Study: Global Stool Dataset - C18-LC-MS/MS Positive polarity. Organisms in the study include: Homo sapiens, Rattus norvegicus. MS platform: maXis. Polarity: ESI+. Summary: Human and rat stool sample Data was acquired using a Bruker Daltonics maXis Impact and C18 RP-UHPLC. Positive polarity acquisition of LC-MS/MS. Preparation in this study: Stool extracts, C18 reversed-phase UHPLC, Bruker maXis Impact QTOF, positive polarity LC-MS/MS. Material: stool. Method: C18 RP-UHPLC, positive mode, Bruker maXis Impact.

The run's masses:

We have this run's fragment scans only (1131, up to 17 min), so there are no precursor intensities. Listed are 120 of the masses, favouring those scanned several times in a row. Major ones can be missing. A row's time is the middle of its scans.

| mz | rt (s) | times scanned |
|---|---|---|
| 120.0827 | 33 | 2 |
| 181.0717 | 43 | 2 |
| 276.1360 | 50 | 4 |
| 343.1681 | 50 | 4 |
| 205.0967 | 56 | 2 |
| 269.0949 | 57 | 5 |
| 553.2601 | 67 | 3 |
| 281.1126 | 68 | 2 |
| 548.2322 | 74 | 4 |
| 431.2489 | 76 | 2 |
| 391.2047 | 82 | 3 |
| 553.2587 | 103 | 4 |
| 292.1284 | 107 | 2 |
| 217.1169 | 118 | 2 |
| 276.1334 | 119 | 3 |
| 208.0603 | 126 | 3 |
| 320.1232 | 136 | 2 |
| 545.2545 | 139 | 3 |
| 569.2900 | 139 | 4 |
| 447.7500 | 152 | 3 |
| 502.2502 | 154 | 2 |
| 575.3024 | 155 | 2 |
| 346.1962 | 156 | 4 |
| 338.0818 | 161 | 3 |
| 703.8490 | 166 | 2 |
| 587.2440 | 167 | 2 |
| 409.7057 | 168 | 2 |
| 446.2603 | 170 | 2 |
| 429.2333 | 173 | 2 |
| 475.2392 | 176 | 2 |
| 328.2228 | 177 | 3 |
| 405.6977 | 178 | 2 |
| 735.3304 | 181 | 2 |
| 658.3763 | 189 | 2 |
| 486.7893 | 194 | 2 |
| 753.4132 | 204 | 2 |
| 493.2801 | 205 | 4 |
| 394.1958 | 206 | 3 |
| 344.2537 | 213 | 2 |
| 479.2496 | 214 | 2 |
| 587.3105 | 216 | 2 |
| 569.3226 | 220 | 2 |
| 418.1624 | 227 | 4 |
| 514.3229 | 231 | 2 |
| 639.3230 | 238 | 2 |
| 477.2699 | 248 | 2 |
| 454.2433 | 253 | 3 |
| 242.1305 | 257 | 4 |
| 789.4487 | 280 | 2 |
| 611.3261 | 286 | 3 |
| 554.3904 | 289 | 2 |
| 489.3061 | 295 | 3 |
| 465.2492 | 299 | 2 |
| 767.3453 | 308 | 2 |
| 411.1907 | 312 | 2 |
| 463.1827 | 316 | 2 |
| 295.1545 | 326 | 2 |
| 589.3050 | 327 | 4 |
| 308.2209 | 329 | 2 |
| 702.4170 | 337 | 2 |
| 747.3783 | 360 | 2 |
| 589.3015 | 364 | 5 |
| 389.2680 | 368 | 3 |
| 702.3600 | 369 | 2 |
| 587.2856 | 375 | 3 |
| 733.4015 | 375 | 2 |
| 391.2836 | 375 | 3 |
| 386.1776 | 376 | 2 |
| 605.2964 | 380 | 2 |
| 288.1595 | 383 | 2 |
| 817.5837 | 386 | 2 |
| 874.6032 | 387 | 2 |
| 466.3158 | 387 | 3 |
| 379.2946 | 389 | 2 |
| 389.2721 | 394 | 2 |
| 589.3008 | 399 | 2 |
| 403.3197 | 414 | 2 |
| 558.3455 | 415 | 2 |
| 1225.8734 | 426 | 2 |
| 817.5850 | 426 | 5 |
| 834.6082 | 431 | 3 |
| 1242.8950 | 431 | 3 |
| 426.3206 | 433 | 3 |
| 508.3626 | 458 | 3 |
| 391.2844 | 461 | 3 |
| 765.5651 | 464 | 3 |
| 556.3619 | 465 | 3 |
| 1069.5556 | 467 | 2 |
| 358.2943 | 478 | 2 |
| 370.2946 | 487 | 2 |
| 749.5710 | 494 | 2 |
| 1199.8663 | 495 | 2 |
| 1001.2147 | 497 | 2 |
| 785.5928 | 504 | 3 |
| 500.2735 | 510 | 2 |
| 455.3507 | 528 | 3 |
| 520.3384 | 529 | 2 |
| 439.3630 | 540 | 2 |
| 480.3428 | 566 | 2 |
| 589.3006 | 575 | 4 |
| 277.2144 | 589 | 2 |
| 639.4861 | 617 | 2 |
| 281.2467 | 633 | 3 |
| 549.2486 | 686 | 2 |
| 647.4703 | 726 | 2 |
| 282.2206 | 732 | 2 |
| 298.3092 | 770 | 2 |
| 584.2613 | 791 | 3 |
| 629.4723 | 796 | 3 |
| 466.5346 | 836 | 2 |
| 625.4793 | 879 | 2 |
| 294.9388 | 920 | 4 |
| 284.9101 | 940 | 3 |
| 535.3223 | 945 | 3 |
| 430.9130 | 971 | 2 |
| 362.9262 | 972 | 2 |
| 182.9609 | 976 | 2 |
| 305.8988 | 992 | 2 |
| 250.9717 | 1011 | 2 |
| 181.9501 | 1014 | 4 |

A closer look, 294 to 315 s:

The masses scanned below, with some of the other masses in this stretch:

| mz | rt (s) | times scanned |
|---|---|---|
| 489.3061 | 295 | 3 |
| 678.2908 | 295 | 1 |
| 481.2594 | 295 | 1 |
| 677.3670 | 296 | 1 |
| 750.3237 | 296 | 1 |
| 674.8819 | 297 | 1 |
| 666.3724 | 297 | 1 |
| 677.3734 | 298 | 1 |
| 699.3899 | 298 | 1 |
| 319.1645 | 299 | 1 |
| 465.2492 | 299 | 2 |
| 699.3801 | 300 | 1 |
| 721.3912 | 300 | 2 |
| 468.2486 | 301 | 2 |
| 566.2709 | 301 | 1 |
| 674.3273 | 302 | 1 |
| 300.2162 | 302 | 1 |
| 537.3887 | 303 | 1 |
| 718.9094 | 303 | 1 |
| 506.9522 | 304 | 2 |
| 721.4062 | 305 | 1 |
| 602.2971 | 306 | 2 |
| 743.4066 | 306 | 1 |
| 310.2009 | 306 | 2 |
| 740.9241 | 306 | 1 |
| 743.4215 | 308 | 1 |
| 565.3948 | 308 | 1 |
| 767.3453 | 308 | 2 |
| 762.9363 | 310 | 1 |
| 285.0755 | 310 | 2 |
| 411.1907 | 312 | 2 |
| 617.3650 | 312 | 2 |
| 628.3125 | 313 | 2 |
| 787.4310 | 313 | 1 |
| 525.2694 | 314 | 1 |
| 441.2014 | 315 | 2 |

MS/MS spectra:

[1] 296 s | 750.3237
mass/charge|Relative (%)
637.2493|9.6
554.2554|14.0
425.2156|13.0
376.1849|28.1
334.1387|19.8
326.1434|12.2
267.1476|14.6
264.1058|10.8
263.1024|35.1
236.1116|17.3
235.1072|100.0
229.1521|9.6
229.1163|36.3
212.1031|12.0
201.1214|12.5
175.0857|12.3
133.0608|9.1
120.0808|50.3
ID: Low-mass fragments fit 120.0808 C8H10N+. Possible markers: 120.0808 (phenylalanine immonium).

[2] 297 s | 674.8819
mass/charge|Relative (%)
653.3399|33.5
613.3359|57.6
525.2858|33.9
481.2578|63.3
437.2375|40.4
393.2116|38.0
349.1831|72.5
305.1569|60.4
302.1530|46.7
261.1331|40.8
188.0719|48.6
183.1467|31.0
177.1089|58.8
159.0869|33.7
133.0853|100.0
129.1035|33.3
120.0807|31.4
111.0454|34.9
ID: Low-mass fragments fit 120.0807 C8H10N+. Possible markers: 120.0807 (phenylalanine immonium).

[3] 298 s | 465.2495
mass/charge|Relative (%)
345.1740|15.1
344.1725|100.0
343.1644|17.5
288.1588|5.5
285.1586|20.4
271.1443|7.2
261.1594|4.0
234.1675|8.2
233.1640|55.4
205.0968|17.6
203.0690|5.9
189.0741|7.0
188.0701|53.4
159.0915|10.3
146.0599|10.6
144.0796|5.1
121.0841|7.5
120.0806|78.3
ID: C26H33N4O4+; most likely C26H32N4O4 as [M+H]+. No structure assigned. This scan alone may not settle the call.
Peaks: 120.0806 C8H10N+; 144.0796 C10H10N+; 146.0599 C9H8NO+; 159.0915 C10H11N2+; 188.0701 C11H10NO2+; 203.0690 C12H11O3+; 205.0968 C11H13N2O2+; 233.1640 C14H21N2O+; 271.1443 C16H19N2O2+ (loss of C10H14N2O2); 285.1586 C17H21N2O2+ (loss of C9H12N2O2); 288.1588 C17H22NO3+ (loss of C9H11N3O); 343.1644 C19H23N2O4+ (loss of C7H10N2)
Structure candidates for C26H32N4O4 [M+H]+, most likely first: CC(C)CC(NC(=O)C(N)Cc1ccccc1)C(=O)NC(Cc1c[nH]c2ccccc12)C(=O)O 0.23; CC(C)CC(N)C(=O)NC(Cc1ccccc1)C(=O)NC(Cc1c[nH]c2ccccc12)C(=O)O 0.11; CCC(C)C(NC(=O)C(N)Cc1ccccc1)C(=O)NC(Cc1c[nH]c2ccccc12)C(=O)O 0.08; not listed 0.58

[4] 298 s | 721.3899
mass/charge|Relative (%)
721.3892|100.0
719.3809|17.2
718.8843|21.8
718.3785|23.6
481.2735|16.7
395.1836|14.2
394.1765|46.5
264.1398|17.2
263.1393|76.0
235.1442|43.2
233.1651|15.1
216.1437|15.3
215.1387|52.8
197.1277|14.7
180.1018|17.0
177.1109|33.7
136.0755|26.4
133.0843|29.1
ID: Ion formula probably C43H53N4O6+. This scan alone may not settle the call.
Peaks: 136.0755 C8H10NO+; 180.1018 C10H14NO2+; 197.1277 C10H17N2O2+; 215.1387 C10H19N2O3+; 233.1651 C14H21N2O+; 235.1442 C13H19N2O2+; 263.1393 C14H19N2O3+; 481.2735 C33H37O3+; 721.3892 C43H53N4O6+ precursor

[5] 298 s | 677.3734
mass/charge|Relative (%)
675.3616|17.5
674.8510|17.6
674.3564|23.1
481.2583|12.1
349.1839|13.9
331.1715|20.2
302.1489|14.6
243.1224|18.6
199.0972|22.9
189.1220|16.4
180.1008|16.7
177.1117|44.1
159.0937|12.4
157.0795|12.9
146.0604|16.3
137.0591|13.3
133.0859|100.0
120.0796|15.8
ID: Low-mass fragments fit 133.0859 C6H13O3+. Possible markers: 133.0859 (polyethylene glycol unit).

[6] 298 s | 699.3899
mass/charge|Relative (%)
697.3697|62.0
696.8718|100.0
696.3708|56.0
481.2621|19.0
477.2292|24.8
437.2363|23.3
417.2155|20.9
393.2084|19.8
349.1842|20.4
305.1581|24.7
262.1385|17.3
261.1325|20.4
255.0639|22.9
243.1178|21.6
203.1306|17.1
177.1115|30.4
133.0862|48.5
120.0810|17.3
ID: Low-mass fragments fit 133.0862 C6H13O3+, 120.0810 C8H10N+. Possible markers: 133.0862 (polyethylene glycol unit), 120.0810 (phenylalanine immonium).

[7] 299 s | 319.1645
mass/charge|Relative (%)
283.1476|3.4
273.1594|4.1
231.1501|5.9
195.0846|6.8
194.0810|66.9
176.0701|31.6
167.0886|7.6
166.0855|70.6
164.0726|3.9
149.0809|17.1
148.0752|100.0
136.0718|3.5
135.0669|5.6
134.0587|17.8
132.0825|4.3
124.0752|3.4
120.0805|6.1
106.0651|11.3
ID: C17H23N2O4+; most likely C17H22N2O4 as [M+H]+. No structure assigned.
Peaks: 106.0651 C7H8N+; 120.0805 C8H10N+ (loss of C9H13NO4); 134.0587 C8H8NO+ (loss of C9H15NO3); 148.0752 C9H10NO+ (loss of C8H13NO3); 166.0855 C9H12NO2+ (loss of C8H11NO2); 176.0701 C10H10NO2+ (loss of C7H13NO2); 194.0810 C10H12NO3+ (loss of C7H11NO); 231.1501 C14H19N2O+ (loss of C3H4O3); 273.1594 C16H21N2O2+ (loss of CH2O2)

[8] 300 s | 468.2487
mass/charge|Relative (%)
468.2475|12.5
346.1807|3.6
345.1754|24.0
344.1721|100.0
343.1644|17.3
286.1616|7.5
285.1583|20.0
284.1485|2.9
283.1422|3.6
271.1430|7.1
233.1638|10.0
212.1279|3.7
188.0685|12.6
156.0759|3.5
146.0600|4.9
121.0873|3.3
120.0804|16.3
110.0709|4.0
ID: Ion formula probably C26H34N3O5+. Possibly formed in the source.
Peaks: 110.0709 C5H8N3+; 120.0804 C8H10N+; 146.0600 C9H8NO+; 233.1638 C14H21N2O+; 271.1430 C16H19N2O2+ (loss of C10H15NO3); 285.1583 C17H21N2O2+ (loss of C9H13NO3); 343.1644 C19H23N2O4+ (loss of C7H11NO); 344.1721 C19H24N2O4+•; 468.2475 C26H34N3O5+ precursor

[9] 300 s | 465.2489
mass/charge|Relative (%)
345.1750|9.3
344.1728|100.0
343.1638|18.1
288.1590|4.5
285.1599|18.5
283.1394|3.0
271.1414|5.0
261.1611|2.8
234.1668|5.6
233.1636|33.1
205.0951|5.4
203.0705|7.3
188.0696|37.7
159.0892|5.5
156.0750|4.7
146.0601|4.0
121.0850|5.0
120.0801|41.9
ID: C26H33N4O4+; most likely C26H32N4O4 as [M+H]+. No structure assigned. This scan alone may not settle the call.
Peaks: 120.0801 C8H10N+; 188.0696 C11H10NO2+; 203.0705 C12H11O3+; 233.1636 C14H21N2O+; 271.1414 C16H19N2O2+ (loss of C10H14N2O2); 285.1599 C17H21N2O2+ (loss of C9H12N2O2); 288.1590 C17H22NO3+ (loss of C9H11N3O); 343.1638 C19H23N2O4+ (loss of C7H10N2); 344.1728 C22H22N3O+ (loss of C4H11NO3)
Structure candidates for C26H32N4O4 [M+H]+, most likely first: CC(C)CC(NC(=O)C(N)Cc1ccccc1)C(=O)NC(Cc1c[nH]c2ccccc12)C(=O)O 0.23; CC(C)CC(N)C(=O)NC(Cc1ccccc1)C(=O)NC(Cc1c[nH]c2ccccc12)C(=O)O 0.11; CCC(C)C(NC(=O)C(N)Cc1ccccc1)C(=O)NC(Cc1c[nH]c2ccccc12)C(=O)O 0.08; not listed 0.58

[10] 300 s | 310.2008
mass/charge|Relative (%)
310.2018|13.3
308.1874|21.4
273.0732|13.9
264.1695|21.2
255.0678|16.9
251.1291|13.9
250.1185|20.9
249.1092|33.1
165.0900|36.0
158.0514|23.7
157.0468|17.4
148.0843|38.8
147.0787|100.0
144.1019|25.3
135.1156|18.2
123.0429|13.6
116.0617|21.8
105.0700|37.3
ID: The ion is C17H28NO4+. Some main peaks are unassigned, so the spectrum may be mixed.

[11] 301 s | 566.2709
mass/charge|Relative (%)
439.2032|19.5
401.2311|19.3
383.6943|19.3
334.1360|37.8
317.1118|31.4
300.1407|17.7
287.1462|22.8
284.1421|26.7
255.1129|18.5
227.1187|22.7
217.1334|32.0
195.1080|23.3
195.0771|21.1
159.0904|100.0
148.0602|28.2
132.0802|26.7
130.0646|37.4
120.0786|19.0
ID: Ion formula probably C28H36N7O6+.
Peaks: 130.0646 C9H8N+; 132.0802 C9H10N+; 148.0602 C5H10NO4+; 159.0904 C10H11N2+; 195.0771 C9H11N2O3+; 195.1080 C5H15N4O4+; 217.1334 C13H17N2O+; 227.1187 C14H15N2O+; 255.1129 C15H15N2O2+; 284.1421 C21H18N+; 300.1407 C10H18N7O4+

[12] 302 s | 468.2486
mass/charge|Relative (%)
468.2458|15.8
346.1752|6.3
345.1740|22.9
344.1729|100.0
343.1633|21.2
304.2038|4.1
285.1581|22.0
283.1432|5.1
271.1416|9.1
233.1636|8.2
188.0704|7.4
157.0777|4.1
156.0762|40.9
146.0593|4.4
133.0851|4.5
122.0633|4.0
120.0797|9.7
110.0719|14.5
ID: Ion formula probably C26H34N3O5+. Possibly formed in the source.
Peaks: 120.0797 C8H10N+; 146.0593 C9H8NO+; 156.0762 C6H10N3O2+; 188.0704 C11H10NO2+; 233.1636 C14H21N2O+; 271.1416 C16H19N2O2+ (loss of C10H15NO3); 283.1432 C17H19N2O2+ (loss of C9H15NO3); 285.1581 C17H21N2O2+ (loss of C9H13NO3); 304.2038 C22H26N+ (loss of C4H8N2O5); 343.1633 C19H23N2O4+ (loss of C7H11NO); 344.1729 C19H24N2O4+•; 468.2458 C26H34N3O5+ precursor

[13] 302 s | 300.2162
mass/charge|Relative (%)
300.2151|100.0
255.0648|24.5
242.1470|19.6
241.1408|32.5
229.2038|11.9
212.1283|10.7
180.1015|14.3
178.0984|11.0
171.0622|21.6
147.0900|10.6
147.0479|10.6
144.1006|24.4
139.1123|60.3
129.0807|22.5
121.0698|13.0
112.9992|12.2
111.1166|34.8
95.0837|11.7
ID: Ion formula probably C16H30NO4+.

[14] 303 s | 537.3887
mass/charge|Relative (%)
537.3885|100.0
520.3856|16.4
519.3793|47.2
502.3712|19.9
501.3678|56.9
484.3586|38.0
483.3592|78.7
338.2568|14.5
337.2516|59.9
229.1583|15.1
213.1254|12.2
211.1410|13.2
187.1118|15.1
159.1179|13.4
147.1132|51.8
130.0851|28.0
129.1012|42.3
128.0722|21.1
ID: [M+H]+ of C30H52N2O6. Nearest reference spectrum Lys-CA, CC(CCC(=O)NC(CCCCN)C(=O)O)C1CCC2C3C(O)CC4CC(O)CCC4(C)C3CC(O)C12C; the fit is partial, so an isomer is as likely.
Peaks: 129.1012 C6H13N2O+; 130.0851 C6H12NO2+; 147.1132 C6H15N2O2+; 229.1583 C16H21O+; 483.3592 C30H47N2O3+ (loss of 3 H2O); 484.3586 C27H50NO6+ (loss of C3H3N); 501.3678 C30H49N2O4+ (loss of 2 H2O); 519.3793 C30H51N2O5+ (loss of H2O); 537.3885 C30H53N2O6+ precursor

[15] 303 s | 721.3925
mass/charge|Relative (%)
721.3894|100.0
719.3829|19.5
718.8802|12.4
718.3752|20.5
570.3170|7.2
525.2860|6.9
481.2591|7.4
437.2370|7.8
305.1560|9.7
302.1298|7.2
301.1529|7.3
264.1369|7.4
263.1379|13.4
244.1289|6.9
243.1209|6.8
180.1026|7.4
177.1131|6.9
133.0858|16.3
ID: Ion formula probably C43H53N4O6+. This scan alone may not settle the call.
Peaks: 180.1026 C10H14NO2+; 243.1209 C12H19O5+; 244.1289 C10H18N3O4+; 263.1379 C14H19N2O3+; 264.1369 C18H18NO+; 301.1529 C17H21N2O3+; 437.2370 C21H33N4O6+; 570.3170 C36H44NO5+ (loss of C7H9N3O)

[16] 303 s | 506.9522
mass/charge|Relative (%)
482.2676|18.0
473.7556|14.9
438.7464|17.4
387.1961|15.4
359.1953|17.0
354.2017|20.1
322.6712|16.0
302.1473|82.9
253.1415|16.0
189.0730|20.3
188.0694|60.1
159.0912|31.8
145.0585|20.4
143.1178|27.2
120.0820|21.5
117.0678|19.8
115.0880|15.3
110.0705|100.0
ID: Low-mass fragments fit 159.0912 C10H11N2+, 110.0705 C5H8N3+. Possible markers: 159.0912 (tryptophan immonium), 110.0705 (histidine immonium).

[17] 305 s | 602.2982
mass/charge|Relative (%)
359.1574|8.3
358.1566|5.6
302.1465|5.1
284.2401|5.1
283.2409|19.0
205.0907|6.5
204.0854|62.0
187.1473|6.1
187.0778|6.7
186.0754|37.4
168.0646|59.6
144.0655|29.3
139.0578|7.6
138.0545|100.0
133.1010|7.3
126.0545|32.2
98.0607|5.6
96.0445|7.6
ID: Ion formula probably C29H48NO10S+.
Peaks: 96.0445 C5H6NO+; 98.0607 C5H8NO+; 126.0545 C6H8NO2+; 133.1010 C10H13+; 138.0545 C7H8NO2+; 144.0655 C6H10NO3+; 168.0646 C8H10NO3+; 186.0754 C8H12NO4+; 187.1473 C14H19+; 204.0854 C8H14NO5+; 283.2409 C21H31+; 284.2401 C17H34NS+

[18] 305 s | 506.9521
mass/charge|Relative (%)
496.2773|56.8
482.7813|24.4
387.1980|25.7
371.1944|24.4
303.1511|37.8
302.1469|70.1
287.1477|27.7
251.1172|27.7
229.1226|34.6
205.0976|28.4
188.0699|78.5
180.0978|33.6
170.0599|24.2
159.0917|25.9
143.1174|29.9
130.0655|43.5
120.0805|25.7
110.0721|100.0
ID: Low-mass fragments fit 130.0655 C9H8N+, 120.0805 C8H10N+. Possible markers: 130.0655 (indole methylene), 120.0805 (phenylalanine immonium).

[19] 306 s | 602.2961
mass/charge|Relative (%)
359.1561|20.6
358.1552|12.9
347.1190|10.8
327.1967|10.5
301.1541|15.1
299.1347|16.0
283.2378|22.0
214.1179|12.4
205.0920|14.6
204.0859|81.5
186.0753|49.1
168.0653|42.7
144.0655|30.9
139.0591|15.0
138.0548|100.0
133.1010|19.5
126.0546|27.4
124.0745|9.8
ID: Ion formula probably C32H44NO10+.
Peaks: 124.0745 C7H10NO+; 126.0546 C6H8NO2+; 133.1010 C10H13+; 138.0548 C7H8NO2+; 144.0655 C6H10NO3+; 168.0653 C8H10NO3+; 186.0753 C8H12NO4+; 204.0859 C8H14NO5+; 347.1190 C14H21NO9+•; 359.1561 C16H25NO8+•

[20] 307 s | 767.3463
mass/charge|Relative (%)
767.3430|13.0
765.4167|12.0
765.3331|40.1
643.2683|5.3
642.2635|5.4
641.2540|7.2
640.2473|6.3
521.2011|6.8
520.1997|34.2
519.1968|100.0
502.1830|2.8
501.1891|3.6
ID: Ion formula probably C40H47N8O8+. This scan alone may not settle the call.
Peaks: 640.2473 C33H34N7O7+ (loss of C7H13NO); 642.2635 C33H36N7O7+ (loss of C7H11NO); 643.2683 C37H35N6O5+; 767.3430 C40H47N8O8+ precursor
Structure candidates for C40H46N8O8 [M+H]+, most likely first: CC1(C)Cc2cc(NC(=O)c3cnn4c3OCC(CC3(C)Cc5cc(NC(=O)c6ccc(=O)[nH]n6)c(N6CCOCC6)cc5O3)C4)c(N3CCOCC3)cc2O1 0.15; not listed 0.85

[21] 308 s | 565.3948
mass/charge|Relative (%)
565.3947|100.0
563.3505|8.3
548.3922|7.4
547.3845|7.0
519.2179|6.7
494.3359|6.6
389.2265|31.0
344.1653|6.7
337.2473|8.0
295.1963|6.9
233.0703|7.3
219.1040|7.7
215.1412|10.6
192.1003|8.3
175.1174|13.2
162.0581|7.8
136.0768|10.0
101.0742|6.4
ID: Mass differences fit H2O to 547.3845.

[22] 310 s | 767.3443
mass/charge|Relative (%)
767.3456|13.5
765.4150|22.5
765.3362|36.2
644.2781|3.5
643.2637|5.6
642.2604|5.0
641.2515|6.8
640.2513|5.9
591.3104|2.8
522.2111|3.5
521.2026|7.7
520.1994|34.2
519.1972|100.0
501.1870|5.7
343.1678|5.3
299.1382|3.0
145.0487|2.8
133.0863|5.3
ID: Ion formula probably C40H47N8O8+. This scan alone may not settle the call.
Peaks: 641.2515 C37H33N6O5+; 767.3456 C40H47N8O8+ precursor
Structure candidates for C40H46N8O8 [M+H]+, most likely first: CC1(C)Cc2cc(NC(=O)c3cnn4c3OCC(CC3(C)Cc5cc(NC(=O)c6ccc(=O)[nH]n6)c(N6CCOCC6)cc5O3)C4)c(N3CCOCC3)cc2O1 0.13; not listed 0.87

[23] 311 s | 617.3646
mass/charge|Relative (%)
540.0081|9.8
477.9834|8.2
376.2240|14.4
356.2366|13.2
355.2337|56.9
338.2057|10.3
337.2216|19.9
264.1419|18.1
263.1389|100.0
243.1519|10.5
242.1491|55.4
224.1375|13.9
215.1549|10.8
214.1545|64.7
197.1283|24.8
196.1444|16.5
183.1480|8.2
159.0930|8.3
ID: C31H49N6O7+; most likely C31H48N6O7 as [M+H]+. No structure assigned.
Peaks: 183.1480 C10H19N2O+; 196.1444 C10H18N3O+; 197.1283 C10H17N2O2+; 214.1545 C10H20N3O2+; 242.1491 C11H20N3O3+; 263.1389 C14H19N2O3+; 338.2057 C17H28N3O4+; 355.2337 C17H31N4O4+

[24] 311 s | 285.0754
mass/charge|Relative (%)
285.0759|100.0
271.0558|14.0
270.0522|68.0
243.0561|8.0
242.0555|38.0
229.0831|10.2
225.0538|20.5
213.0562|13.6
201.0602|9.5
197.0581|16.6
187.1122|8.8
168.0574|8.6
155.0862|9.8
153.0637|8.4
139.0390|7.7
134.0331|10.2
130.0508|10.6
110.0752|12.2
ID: The ion is C16H13O5+.
Peaks: 139.0390 C7H7O3+ (loss of C9H6O2); 168.0574 C12H8O+•; 197.0581 C13H9O2+ (loss of C3H4O3); 225.0538 C14H9O3+ (loss of C2H4O2); 242.0555 C14H10O4+•; 270.0522 C15H10O5+•; 285.0759 C16H13O5+ precursor

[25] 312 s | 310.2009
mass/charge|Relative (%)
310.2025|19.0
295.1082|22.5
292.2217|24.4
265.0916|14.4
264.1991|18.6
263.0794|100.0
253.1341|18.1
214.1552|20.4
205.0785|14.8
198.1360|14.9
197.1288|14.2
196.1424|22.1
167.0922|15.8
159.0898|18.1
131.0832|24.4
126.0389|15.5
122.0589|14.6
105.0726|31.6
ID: Ion formula probably C17H28NO4+. Some main peaks are unassigned, so the spectrum may be mixed.

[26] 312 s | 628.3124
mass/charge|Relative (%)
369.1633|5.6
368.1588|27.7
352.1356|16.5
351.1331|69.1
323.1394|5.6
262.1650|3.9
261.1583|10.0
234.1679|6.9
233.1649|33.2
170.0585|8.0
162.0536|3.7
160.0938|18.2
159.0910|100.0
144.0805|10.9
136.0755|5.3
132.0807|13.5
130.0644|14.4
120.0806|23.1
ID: C35H42N5O6+; most likely C35H41N5O6 as [M+H]+. No structure assigned.
Peaks: 120.0806 C8H10N+; 130.0644 C9H8N+; 132.0807 C9H10N+; 136.0755 C8H10NO+; 144.0805 C10H10N+; 159.0910 C10H11N2+; 233.1649 C14H21N2O+; 261.1583 C15H21N2O2+; 323.1394 C19H19N2O3+; 351.1331 C20H19N2O4+; 368.1588 C20H22N3O4+
Structure candidates for C35H41N5O6 [M+H]+, most likely first: CCC(C)C(NC(=O)C(N)Cc1ccccc1)C(=O)NC(Cc1c[nH]c2ccccc12)C(=O)NC(Cc1ccc(O)cc1)C(=O)O (in silico) 0.09; CC(C)CC(NC(=O)C(N)Cc1ccccc1)C(=O)NC(Cc1c[nH]c2ccccc12)C(=O)NC(Cc1ccc(O)cc1)C(=O)O (in silico) 0.04; not listed 0.87

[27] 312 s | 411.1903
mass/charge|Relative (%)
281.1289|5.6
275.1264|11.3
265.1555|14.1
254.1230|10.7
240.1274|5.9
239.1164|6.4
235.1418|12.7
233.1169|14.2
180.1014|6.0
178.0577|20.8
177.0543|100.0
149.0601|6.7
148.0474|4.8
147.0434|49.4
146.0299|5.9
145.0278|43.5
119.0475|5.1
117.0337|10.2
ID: [M+H]+ of C23H26N2O5, probably COc1cc(C=CC(=O)NCCCCNC(=O)C=Cc2ccc(O)cc2)ccc1O. Likely class: Cinnamic acids and derivatives.
Peaks: 117.0337 C8H5O+; 145.0278 C9H5O2+; 147.0434 C9H7O2+ coumaroyl acylium; 149.0601 C9H9O2+; 177.0543 C10H9O3+ feruloyl acylium; 180.1014 C10H14NO2+; 233.1169 C14H17O3+ (loss of C9H10N2O2); 235.1418 C13H19N2O2+ from *NCCCCNC(=O)C=Cc1ccc(O)cc1; 239.1164 C15H15N2O+ (loss of C8H12O4); 265.1555 C14H21N2O3+ (loss of C9H6O2); 275.1264 C16H19O4+ (loss of C7H8N2O); 281.1289 C17H17N2O2+ (loss of C6H10O3)
Structure candidates for C23H26N2O5 [M+H]+, most likely first: COc1cc(C=CC(=O)NCCCCNC(=O)C=Cc2ccc(O)cc2)ccc1O 0.75; not listed 0.25

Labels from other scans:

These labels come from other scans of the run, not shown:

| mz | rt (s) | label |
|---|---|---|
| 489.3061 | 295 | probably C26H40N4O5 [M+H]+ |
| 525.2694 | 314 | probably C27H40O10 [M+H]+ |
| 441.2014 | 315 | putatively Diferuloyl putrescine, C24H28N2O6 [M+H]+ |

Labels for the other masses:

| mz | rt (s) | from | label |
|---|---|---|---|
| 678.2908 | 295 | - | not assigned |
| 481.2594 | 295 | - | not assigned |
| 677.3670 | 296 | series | likely a PEG-type polymer or detergent, in a series with steps of C2H4O |
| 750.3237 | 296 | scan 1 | not assigned |
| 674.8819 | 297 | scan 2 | not assigned |
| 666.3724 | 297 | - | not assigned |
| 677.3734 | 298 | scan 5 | not assigned |
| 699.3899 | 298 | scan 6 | not assigned |
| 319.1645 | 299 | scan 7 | probably C17H22N2O4 [M+H]+ |
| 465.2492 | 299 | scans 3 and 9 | probably C26H32N4O4 [M+H]+ |
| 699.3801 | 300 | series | likely a PEG-type polymer or detergent, in a series with steps of C2H4O |
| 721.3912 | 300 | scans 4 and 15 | tentatively C43H53N4O6+ |
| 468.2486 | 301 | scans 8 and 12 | tentatively C26H34N3O5+ |
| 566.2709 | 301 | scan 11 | tentatively C28H36N7O6+ |
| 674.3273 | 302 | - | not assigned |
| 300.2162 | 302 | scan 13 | tentatively C16H30NO4+ |
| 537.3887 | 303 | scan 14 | tentatively Lys-CA or an isomer, C30H52N2O6 [M+H]+ |
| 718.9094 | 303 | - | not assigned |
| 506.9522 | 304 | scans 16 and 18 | not assigned |
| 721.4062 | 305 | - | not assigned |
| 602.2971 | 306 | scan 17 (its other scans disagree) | tentatively C29H48NO10S+ |
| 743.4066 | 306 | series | likely a PEG-type polymer or detergent, in a series with steps of C2H4O |
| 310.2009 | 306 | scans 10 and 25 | probably C17H28NO4+ (the spectrum may be mixed) |
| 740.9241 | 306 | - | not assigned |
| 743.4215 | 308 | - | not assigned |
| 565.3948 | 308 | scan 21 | not assigned |
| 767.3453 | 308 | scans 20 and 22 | tentatively C40H47N8O8+ |
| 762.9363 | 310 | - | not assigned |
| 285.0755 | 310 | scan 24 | C16H13O5+ |
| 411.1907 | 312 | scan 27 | likely COc1cc(C=CC(=O)NCCCCNC(=O)C=Cc2ccc(O)cc2)ccc1O, C23H26N2O5 [M+H]+ |
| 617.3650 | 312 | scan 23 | probably C31H48N6O7 [M+H]+ |
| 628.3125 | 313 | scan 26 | probably C35H41N5O6 [M+H]+ |
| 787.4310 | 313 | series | likely a PEG-type polymer or detergent, in a series with steps of C2H4O |